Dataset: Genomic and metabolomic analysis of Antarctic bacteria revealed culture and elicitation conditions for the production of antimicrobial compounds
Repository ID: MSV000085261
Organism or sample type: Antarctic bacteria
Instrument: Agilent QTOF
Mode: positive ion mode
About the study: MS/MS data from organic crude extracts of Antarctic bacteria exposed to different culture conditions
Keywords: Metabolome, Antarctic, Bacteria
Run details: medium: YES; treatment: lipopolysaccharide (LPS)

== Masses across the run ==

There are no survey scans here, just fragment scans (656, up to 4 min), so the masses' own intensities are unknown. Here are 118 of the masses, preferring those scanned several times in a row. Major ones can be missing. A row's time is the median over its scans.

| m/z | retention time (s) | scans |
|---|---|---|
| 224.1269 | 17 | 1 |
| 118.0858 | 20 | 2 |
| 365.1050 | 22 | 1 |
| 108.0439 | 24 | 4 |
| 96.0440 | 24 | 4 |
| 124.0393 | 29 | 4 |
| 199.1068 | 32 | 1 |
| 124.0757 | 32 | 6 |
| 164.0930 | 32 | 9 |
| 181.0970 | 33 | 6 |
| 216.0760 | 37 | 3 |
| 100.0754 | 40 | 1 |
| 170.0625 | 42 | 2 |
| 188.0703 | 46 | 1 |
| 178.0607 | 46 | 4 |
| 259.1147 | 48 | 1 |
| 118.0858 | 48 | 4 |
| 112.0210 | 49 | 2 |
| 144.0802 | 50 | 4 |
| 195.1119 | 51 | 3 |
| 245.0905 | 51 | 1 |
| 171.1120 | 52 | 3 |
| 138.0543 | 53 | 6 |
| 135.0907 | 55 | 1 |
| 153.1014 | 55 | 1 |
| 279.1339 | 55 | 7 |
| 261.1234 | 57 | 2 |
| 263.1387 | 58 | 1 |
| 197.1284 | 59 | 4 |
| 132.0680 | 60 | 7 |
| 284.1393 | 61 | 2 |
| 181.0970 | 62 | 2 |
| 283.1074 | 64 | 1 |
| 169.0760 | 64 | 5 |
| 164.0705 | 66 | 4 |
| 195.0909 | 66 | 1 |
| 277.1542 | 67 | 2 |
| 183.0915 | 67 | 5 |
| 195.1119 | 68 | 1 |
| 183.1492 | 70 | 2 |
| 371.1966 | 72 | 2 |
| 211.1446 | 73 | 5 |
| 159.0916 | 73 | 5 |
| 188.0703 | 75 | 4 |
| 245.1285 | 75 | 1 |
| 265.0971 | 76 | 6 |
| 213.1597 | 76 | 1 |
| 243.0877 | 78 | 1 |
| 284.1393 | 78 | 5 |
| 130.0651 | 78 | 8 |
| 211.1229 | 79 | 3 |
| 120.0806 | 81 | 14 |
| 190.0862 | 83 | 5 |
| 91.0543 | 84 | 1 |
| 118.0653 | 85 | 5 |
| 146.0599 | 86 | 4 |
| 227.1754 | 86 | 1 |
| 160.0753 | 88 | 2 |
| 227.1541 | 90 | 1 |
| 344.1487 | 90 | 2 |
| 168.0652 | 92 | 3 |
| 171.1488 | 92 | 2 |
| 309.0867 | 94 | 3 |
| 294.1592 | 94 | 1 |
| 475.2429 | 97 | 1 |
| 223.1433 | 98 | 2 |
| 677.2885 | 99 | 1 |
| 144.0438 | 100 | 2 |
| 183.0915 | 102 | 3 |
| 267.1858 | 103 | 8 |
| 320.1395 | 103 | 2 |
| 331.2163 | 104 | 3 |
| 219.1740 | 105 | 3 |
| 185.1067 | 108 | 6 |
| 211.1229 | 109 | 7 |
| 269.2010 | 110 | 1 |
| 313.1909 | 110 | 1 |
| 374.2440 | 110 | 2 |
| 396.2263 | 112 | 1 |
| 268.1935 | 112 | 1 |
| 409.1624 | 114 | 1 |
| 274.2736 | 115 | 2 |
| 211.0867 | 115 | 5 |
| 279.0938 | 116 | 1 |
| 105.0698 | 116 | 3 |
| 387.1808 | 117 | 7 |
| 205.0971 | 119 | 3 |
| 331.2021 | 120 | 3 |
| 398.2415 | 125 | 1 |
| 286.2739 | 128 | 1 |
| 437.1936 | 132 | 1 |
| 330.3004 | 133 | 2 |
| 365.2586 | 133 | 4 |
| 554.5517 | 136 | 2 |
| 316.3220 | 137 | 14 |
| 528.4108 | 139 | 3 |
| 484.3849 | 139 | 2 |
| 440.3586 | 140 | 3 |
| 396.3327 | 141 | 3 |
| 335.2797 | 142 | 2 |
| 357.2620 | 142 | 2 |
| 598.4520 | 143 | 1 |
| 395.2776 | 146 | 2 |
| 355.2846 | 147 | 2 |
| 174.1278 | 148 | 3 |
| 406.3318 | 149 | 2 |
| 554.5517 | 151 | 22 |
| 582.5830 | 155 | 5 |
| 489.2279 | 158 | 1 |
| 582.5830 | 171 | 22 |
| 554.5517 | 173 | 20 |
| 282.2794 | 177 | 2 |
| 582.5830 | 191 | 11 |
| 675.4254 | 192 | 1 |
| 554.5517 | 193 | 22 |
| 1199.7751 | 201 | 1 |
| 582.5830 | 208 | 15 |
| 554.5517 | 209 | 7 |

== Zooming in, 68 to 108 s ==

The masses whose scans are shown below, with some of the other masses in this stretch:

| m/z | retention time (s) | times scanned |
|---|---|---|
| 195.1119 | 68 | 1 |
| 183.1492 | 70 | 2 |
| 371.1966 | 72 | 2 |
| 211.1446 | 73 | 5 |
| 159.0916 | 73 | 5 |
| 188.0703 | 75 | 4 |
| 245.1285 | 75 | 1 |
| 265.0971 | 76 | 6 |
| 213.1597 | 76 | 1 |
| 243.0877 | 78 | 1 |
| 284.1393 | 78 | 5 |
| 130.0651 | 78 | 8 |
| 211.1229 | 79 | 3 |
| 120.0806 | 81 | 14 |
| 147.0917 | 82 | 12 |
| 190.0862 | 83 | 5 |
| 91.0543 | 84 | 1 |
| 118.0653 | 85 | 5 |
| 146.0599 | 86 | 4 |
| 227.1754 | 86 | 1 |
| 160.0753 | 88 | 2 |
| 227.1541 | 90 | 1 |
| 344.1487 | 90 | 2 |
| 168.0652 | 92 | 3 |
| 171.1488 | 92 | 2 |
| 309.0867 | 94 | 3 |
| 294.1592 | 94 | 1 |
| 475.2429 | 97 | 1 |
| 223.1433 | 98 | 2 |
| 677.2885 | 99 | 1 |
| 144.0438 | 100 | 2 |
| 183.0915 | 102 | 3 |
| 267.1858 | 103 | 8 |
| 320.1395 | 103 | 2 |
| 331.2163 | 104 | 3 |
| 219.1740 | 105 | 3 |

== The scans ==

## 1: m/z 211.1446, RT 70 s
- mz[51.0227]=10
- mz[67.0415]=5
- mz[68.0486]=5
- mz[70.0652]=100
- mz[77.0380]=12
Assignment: Tentatively Cyclo(proline-leucine), CC(C)CC1NC(=O)C2CCCN2C1=O or a related isomer (C11H18N2O2, [M+H]+). Likely class: Carboxylic acids and derivatives.
Peaks:
  77.0380 C6H5+
  70.0652 C4H8N+
  68.0486 C4H6N+
  51.0227 C4H3+

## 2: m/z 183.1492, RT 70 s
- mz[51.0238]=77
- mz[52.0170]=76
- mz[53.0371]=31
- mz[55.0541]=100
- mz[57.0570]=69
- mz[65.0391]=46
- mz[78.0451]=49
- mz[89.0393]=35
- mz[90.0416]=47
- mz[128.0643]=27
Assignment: C10H19N2O+; most likely C10H18N2O as [M+H]+. No structure assigned. This scan alone may not settle the call.
Peaks:
  89.0393 C7H5+
  65.0391 C5H5+
  55.0541 C4H7+
  53.0371 C4H5+
  52.0170 C3H2N+
  51.0238 C4H3+

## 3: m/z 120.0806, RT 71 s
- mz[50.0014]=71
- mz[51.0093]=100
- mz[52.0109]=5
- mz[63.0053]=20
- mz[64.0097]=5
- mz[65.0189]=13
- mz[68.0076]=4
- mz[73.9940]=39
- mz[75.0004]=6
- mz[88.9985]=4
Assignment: Composition C8H10N+; not identified further.
Peaks:
  50.0014 C3N+ (C5H10 lost)

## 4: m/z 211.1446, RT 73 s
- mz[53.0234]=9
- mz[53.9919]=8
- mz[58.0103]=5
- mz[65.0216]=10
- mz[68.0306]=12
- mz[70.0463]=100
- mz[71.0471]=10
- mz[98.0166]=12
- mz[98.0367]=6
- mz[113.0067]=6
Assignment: Best ion formula, uncertain: C11H19N2O2+. Some main peaks are unassigned, so the spectrum may be mixed.

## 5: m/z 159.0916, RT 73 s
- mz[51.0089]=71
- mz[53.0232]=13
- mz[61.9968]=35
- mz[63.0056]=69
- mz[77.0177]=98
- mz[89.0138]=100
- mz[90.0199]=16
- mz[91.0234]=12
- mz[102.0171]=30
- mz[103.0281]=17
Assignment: Composition C10H11N2+; not identified further. This scan alone may not settle the call. Some main peaks are unassigned, so the spectrum may be mixed.

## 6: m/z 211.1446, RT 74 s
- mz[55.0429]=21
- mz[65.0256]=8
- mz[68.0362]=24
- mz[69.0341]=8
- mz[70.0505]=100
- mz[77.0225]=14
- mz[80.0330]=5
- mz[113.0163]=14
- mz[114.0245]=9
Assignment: Best ion formula, uncertain: C11H19N2O2+. This scan alone may not settle the call. Some main peaks are unassigned, so the spectrum may be mixed.

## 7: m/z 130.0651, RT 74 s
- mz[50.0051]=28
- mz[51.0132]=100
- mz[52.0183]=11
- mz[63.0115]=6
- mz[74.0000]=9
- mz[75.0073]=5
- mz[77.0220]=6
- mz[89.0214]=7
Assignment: Best ion formula, uncertain: C9H8N+. Some main peaks are unassigned, so the spectrum may be mixed.

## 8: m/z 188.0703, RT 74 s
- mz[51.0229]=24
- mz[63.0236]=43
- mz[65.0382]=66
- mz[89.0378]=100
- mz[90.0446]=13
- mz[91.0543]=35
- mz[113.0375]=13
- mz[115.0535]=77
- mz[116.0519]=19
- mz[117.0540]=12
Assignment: Composition C11H10NO2+; not identified further.
Peaks:
  115.0535 C9H7+ (C2H3NO2 lost)
  113.0375 C9H5+ (C2H5NO2 lost)
  91.0543 C7H7+ (C4H3NO2 lost)
  89.0378 C7H5+ (C4H5NO2 lost)
  65.0382 C5H5+
  63.0236 C5H3+
  51.0229 C4H3+

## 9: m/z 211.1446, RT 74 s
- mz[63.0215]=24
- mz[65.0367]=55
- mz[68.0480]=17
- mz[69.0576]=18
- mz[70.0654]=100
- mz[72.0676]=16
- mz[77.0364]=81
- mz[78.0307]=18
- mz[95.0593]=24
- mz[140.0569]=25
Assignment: C11H19N2O2+; most likely C11H18N2O2 as [M+H]+. No structure assigned. This scan alone may not settle the call.
Ranked candidates for C11H18N2O2 [M+H]+:
  Cyclo(proline-leucine), CC(C)CC1NC(=O)C2CCCN2C1=O: 0.39
  none of these: 0.61
Peaks:
  95.0593 C5H7N2+
  70.0654 C4H8N+
  68.0480 C4H6N+
  65.0367 C5H5+
  63.0215 C5H3+

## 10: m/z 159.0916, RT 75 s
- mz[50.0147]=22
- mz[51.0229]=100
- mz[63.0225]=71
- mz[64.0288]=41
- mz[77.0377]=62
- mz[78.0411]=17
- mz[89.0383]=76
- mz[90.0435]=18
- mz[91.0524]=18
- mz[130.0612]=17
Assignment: C10H11N2+; most likely C10H10N2 as [M+H]+. No structure assigned.
Peaks:
  91.0524 C7H7+ (C3H4N2 lost)
  89.0383 C7H5+ (C3H6N2 lost)
  77.0377 C6H5+ (C4H6N2 lost)
  63.0225 C5H3+ (C5H8N2 lost)
  51.0229 C4H3+

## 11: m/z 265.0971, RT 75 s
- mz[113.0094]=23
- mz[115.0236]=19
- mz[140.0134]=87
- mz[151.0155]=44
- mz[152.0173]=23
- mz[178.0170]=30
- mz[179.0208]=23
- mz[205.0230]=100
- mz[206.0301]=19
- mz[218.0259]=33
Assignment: Composition C16H13N2O2+; not identified further. This scan alone may not settle the call. Some main peaks are unassigned, so the spectrum may be mixed.

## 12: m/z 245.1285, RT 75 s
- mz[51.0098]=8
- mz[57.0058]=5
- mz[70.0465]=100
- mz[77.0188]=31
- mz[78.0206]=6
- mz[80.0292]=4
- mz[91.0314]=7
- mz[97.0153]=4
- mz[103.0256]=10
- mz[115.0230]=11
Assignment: Best ion formula, uncertain: C14H17N2O2+. This scan alone may not settle the call. Some main peaks are unassigned, so the spectrum may be mixed.

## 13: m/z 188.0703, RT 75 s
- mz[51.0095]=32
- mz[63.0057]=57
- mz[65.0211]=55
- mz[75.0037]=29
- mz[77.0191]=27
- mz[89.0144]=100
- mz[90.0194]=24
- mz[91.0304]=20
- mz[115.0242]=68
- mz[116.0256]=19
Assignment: Composition C11H10NO2+; not identified further. This scan alone may not settle the call. Some main peaks are unassigned, so the spectrum may be mixed.

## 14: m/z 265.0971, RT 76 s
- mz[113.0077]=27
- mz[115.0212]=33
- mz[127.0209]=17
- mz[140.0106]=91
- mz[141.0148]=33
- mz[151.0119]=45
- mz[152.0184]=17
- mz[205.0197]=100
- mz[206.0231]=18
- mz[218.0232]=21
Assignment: Best ion formula, uncertain: C16H13N2O2+. This scan alone may not settle the call. Some main peaks are unassigned, so the spectrum may be mixed.

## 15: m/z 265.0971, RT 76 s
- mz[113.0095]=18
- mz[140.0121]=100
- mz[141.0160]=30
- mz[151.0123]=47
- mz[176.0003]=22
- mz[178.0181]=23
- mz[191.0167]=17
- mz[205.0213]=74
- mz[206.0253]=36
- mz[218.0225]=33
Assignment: Best ion formula, uncertain: C16H13N2O2+. This scan alone may not settle the call. Some main peaks are unassigned, so the spectrum may be mixed.

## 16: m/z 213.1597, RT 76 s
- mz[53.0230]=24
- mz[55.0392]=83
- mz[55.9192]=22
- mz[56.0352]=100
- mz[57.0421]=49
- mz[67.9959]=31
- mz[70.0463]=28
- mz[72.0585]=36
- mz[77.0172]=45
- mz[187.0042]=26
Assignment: Best ion formula, uncertain: C11H21N2O2+. This scan alone may not settle the call. Some main peaks are unassigned, so the spectrum may be mixed.

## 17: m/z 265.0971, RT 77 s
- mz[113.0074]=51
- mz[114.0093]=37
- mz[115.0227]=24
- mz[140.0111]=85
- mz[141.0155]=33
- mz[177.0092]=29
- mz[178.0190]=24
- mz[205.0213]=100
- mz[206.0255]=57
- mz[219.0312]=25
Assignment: Best ion formula, uncertain: C16H13N2O2+. This scan alone may not settle the call. Some main peaks are unassigned, so the spectrum may be mixed.

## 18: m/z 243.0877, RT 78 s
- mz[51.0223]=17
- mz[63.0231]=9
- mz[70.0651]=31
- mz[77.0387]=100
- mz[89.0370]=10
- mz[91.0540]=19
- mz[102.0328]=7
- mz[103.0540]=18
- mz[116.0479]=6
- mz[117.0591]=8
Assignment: Formula C12H10N4O2, ion [M+H]+. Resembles lumichrome (Cc1cc2nc3[nH]c(=O)[nH]c(=O)c3nc2cc1C) but not peak for peak; possibly an isomer. Class: Pteridines and derivatives.
Peaks:
  116.0479 C8H6N+
  103.0540 C8H7+
  102.0328 C7H4N+
  91.0540 C7H7+
  89.0370 C7H5+
  77.0387 C6H5+
  63.0231 C5H3+
  51.0223 C4H3+

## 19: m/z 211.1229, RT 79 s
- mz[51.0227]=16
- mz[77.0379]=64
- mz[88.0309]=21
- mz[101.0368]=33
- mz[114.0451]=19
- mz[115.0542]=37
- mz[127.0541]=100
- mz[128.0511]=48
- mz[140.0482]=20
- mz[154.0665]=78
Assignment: C14H15N2+; most likely C14H14N2 as [M+H]+. No structure assigned.
Ranked candidates for C14H14N2 [M+H]+:
  1-propyl-9H-pyrido[3,4-b]indole, CCCc1nccc2c1[nH]c1ccccc12: 0.41
  none of these: 0.59
Peaks:
  140.0482 C10H6N+ (C4H9N lost)
  127.0541 C10H7+ (C4H8N2 lost)
  115.0542 C9H7+ (C5H8N2 lost)
  101.0368 C8H5+
  77.0379 C6H5+
  51.0227 C4H3+

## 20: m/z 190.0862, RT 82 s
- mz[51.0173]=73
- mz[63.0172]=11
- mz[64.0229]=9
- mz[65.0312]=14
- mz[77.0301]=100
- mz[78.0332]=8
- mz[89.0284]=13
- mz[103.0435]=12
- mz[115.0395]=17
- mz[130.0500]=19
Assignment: Composition C11H12NO2+; not identified further. This scan alone may not settle the call. Some main peaks are unassigned, so the spectrum may be mixed.

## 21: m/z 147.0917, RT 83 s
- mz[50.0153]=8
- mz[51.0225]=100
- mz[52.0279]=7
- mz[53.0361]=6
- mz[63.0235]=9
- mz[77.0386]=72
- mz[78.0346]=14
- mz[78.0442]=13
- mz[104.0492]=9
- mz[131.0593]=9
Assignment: Likely Dimethylbenzimidazole, Cc1cc2nc[nH]c2cc1C (C9H10N2, [M+H]+).
Ranked candidates for C9H10N2 [M+H]+:
  Dimethylbenzimidazole, Cc1cc2nc[nH]c2cc1C: 0.72
  none of these: 0.28
Peaks:
  131.0593 C8H7N2+ (CH4 lost)
  104.0492 C7H6N+ (C2H5N lost)
  78.0346 C5H4N+ (C4H7N lost)
  77.0386 C6H5+ phenyl
  63.0235 C5H3+ (C4H8N2 lost)
  51.0225 C4H3+ (C5H8N2 lost)

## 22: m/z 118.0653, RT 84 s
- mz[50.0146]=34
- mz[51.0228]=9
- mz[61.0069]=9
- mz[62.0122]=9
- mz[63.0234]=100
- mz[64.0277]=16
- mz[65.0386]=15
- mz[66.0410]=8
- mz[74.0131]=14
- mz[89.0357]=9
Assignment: Composition C8H8N+; not identified further.
Peaks:
  65.0386 C5H5+ (C3H3N lost)
  63.0234 C5H3+ (C3H5N lost)
  51.0228 C4H3+ (C4H5N lost)

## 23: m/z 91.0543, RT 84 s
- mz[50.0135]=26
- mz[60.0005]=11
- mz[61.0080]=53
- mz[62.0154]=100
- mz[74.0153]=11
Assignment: Best ion formula, uncertain: C7H7+.

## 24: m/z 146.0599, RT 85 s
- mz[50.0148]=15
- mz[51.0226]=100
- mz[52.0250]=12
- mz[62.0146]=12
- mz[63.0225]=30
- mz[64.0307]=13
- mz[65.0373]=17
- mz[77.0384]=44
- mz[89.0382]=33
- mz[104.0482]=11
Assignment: Composition C9H8NO+; not identified further.
Peaks:
  104.0482 C7H6N+ (C2H2O lost)
  89.0382 C7H5+ (C2H3NO lost)
  77.0384 C6H5+ (C3H3NO lost)
  65.0373 C5H5+ (C4H3NO lost)
  63.0225 C5H3+ (C4H5NO lost)
  51.0226 C4H3+ (C5H5NO lost)

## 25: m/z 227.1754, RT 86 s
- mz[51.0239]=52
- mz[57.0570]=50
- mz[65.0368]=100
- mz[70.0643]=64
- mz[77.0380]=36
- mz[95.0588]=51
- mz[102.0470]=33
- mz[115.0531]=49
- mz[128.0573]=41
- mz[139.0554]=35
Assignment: Best ion formula, uncertain: C12H23N2O2+. This scan alone may not settle the call.
Ranked candidates for C12H22N2O2 [M+H]+:
  1-N,2-N-bis(prop-2-enoxy)cyclohexane-1,2-diamine, C=CCONC1CCCCC1NOCC=C: 0.10
  CC(=NOCC(O)CNC(C)(C)C)C1C=C1 (in silico): 0.08
  none of these: 0.82
Peaks:
  115.0531 C9H7+
  95.0588 C5H7N2+
  77.0380 C6H5+
  70.0643 C4H8N+
  65.0368 C5H5+
  51.0239 C4H3+

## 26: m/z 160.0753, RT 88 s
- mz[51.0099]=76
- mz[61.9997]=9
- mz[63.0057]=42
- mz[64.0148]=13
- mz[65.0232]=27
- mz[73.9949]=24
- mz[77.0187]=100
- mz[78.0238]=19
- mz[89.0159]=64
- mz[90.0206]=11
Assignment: Composition C10H10NO+; not identified further. This scan alone may not settle the call. Some main peaks are unassigned, so the spectrum may be mixed.

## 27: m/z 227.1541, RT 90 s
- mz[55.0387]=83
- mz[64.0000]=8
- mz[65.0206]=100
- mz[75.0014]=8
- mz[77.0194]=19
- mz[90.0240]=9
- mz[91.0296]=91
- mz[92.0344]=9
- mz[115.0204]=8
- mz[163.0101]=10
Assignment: Best ion formula, uncertain: C15H19N2+. This scan alone may not settle the call. Some main peaks are unassigned, so the spectrum may be mixed.

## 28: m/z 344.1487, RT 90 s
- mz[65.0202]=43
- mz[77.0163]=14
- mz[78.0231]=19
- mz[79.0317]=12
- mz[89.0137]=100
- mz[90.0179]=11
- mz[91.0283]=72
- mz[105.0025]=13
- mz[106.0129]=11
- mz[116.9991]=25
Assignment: Composition C19H22NO5+; not identified further. This scan alone may not settle the call. Some main peaks are unassigned, so the spectrum may be mixed.

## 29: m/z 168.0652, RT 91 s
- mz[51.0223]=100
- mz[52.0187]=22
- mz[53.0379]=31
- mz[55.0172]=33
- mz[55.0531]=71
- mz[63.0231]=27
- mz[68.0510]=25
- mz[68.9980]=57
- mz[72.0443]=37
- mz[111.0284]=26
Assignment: C8H10NO3+; most likely C8H9NO3 as [M+H]+. No structure assigned.
Peaks:
  72.0443 C3H6NO+ (C5H4O2 lost)
  68.9980 C3HO2+ (C5H9NO lost)
  63.0231 C5H3+
  55.0531 C4H7+
  55.0172 C3H3O+
  53.0379 C4H5+
  52.0187 C3H2N+
  51.0223 C4H3+

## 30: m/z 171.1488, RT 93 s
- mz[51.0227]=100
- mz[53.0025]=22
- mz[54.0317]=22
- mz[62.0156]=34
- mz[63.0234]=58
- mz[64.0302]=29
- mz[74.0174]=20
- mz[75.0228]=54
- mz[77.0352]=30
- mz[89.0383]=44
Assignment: C9H19N2O+; most likely C9H18N2O as [M+H]+. No structure assigned. This scan alone may not settle the call.
Peaks:
  89.0383 C7H5+
  63.0234 C5H3+
  53.0025 C3HO+
  51.0227 C4H3+

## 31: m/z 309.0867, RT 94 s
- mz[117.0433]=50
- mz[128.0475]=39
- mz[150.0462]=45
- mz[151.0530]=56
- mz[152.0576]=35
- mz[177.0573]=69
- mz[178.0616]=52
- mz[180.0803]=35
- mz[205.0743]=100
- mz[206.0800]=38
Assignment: C17H13N2O4+; most likely C17H12N2O4 as [M+H]+. No structure assigned.
Ranked candidates for C17H12N2O4 [M+H]+:
  Flazin, O=C(O)c1cc2c([nH]c3ccccc32)c(-c2ccc(CO)o2)n1: 0.36
  O=C(O)C(=Cc1c[nH]c2ncccc12)c1ccc2c(c1)OCO2: 0.04
  none of these: 0.60
Peaks:
  205.0743 C14H9N2+
  180.0803 C13H10N+
  151.0530 C12H7+
  128.0475 C9H6N+
  117.0433 C7H5N2+

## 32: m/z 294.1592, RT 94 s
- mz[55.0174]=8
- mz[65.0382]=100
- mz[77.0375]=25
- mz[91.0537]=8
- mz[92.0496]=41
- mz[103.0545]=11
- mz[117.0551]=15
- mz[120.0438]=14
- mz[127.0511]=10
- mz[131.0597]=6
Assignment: Best ion formula, uncertain: C18H20N3O+.
Peaks:
  131.0597 C8H7N2+
  120.0438 C7H6NO+
  103.0545 C8H7+
  92.0496 C6H6N+
  91.0537 C7H7+
  77.0375 C6H5+
  65.0382 C5H5+
  55.0174 C3H3O+

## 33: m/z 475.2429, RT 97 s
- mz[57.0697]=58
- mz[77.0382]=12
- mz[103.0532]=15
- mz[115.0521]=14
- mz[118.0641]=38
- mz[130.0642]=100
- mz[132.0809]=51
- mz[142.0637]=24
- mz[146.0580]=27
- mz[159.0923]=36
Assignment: Best ion formula, uncertain: C26H31N6O3+.
Ranked candidates for C26H30N6O3 [M+H]+:
  Macimorelin, CC(C)(N)C(=O)NC(Cc1c[nH]c2ccccc12)C(=O)NC(Cc1c[nH]c2ccccc12)NC=O: 0.47
  none of these: 0.53
Peaks:
  159.0923 C10H11N2+
  142.0637 C10H8N+
  132.0809 C9H10N+
  130.0642 C9H8N+
  118.0641 C8H8N+
  103.0532 C8H7+
  77.0382 C6H5+
  57.0697 C4H9+

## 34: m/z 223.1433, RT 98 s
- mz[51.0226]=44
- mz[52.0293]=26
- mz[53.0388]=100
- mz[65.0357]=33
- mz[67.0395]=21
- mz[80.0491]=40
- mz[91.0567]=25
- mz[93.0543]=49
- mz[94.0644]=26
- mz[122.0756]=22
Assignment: Best ion formula, uncertain: C12H19N2O2+.
Peaks:
  94.0644 C6H8N+
  80.0491 C5H6N+
  53.0388 C4H5+
  51.0226 C4H3+

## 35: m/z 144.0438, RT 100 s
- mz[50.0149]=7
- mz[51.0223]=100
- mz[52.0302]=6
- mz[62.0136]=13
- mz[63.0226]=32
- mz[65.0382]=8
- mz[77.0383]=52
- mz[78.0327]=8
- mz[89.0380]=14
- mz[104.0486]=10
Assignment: Best ion formula, uncertain: C9H6NO+.
Peaks:
  89.0380 C7H5+ (C2HNO lost)
  78.0327 C5H4N+ (C4H2O lost)
  77.0383 C6H5+ (C3HNO lost)
  63.0226 C5H3+ (C4H3NO lost)
  51.0223 C4H3+ (C5H3NO lost)

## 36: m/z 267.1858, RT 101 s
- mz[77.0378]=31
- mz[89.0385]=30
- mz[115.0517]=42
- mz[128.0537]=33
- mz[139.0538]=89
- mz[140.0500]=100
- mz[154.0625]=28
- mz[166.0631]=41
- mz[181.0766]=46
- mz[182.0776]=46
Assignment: Likely calcium adduct ion: CaC14H29NO+.

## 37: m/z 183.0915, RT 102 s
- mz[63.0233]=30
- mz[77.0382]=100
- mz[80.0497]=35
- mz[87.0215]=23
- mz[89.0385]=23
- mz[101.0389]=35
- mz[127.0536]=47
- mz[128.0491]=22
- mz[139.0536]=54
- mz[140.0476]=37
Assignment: C12H11N2+; most likely C12H10N2 as [M+H]+. No structure assigned.
Ranked candidates for C12H10N2 [M+H]+:
  5,10-dihydrophenazine, c1ccc2c(c1)Nc1ccccc1N2: 0.15
  none of these: 0.85
Peaks:
  140.0476 C10H6N+ (C2H5N lost)
  139.0536 C11H7+ (CH4N2 lost)
  128.0491 C9H6N+ (C3H5N lost)
  127.0536 C10H7+ (C2H4N2 lost)
  101.0389 C8H5+ (C4H6N2 lost)
  89.0385 C7H5+ (C5H6N2 lost)
  80.0497 C5H6N+
  77.0382 C6H5+
  63.0233 C5H3+

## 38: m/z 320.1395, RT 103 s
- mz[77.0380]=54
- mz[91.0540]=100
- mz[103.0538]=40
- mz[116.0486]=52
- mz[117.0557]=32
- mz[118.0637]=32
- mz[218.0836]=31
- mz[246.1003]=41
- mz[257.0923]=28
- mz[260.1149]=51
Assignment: Unknown.

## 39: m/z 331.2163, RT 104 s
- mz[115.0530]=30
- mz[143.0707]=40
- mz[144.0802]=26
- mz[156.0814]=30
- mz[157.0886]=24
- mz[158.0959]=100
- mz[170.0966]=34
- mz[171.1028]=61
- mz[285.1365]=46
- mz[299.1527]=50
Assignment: [M]+ of C23H27N2; best candidate, uncertain: CN1C(=CC2=[N+](C)c3ccccc3C2(C)C)C(C)(C)c2ccccc21.
Ranked candidates for C23H27N2 [M]+:
  CN1C(=CC2=[N+](C)c3ccccc3C2(C)C)C(C)(C)c2ccccc21: 0.58
  none of these: 0.42
Peaks:
  170.0966 C12H12N+
  158.0959 C11H12N+
  156.0814 C11H10N+
  144.0802 C10H10N+
  115.0530 C9H7+

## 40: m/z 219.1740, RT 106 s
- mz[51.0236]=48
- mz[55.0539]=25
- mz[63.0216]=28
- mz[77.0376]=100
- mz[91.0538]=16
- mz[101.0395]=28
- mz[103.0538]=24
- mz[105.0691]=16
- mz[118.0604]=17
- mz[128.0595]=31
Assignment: Best ion formula, uncertain: C15H23O+.
Peaks:
  105.0691 C8H9+
  103.0538 C8H7+
  101.0395 C8H5+
  91.0538 C7H7+
  77.0376 C6H5+
  63.0216 C5H3+
  55.0539 C4H7+
  51.0236 C4H3+

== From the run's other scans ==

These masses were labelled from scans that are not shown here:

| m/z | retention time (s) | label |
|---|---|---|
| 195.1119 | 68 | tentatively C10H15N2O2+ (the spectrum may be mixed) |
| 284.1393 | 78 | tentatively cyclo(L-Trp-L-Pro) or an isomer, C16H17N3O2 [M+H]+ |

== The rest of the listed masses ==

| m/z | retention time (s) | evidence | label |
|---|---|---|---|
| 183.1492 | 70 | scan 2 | probably C10H18N2O [M+H]+ |
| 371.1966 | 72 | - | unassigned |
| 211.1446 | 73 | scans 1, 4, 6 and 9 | tentatively Cyclo(proline-leucine) or an isomer, C11H18N2O2 [M+H]+ |
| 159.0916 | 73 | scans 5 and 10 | probably C10H10N2 [M+H]+ |
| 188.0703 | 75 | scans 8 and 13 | C11H10NO2+ |
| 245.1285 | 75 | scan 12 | tentatively C14H17N2O2+ (the spectrum may be mixed) |
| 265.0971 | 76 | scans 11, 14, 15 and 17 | probably C16H13N2O2+ (the spectrum may be mixed) |
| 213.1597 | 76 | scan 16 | tentatively C11H21N2O2+ (the spectrum may be mixed) |
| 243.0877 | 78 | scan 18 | tentatively lumichrome or an isomer, C12H10N4O2 [M+H]+ |
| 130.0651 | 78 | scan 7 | tentatively C9H8N+ (the spectrum may be mixed) |
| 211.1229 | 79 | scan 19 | probably C14H14N2 [M+H]+ |
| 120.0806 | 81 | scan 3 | C8H10N+ |
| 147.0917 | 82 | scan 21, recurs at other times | likely Dimethylbenzimidazole, C9H10N2 [M+H]+ (perhaps background, or a peak's tail) |
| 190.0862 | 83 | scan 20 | probably C11H12NO2+ (the spectrum may be mixed) |
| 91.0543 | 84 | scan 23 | tentatively C7H7+ |
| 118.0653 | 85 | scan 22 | C8H8N+ |
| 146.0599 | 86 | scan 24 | C9H8NO+ |
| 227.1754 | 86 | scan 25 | tentatively C12H23N2O2+ |
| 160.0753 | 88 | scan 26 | probably C10H10NO+ (the spectrum may be mixed) |
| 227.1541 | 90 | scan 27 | tentatively C15H19N2+ (the spectrum may be mixed) |
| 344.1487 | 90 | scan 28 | probably C19H22NO5+ (the spectrum may be mixed) |
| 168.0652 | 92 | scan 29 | probably C8H9NO3 [M+H]+ |
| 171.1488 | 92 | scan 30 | probably C9H18N2O [M+H]+ |
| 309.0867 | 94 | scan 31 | probably C17H12N2O4 [M+H]+ |
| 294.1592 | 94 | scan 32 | tentatively C18H20N3O+ |
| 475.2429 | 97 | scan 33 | tentatively C26H31N6O3+ |
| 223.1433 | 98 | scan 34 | tentatively C12H19N2O2+ |
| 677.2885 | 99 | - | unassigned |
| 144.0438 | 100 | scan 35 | tentatively C9H6NO+ |
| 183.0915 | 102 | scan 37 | probably C12H10N2 [M+H]+ |
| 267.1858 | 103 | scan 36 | probably a calcium adduct ion |
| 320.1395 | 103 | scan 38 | unassigned |
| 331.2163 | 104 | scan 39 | tentatively CN1C(=CC2=[N+](C)c3ccccc3C2(C)C)C(C)(C)c2ccccc21, C23H27N2 [M]+, usually a lab contaminant |
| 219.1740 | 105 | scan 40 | tentatively C15H23O+ |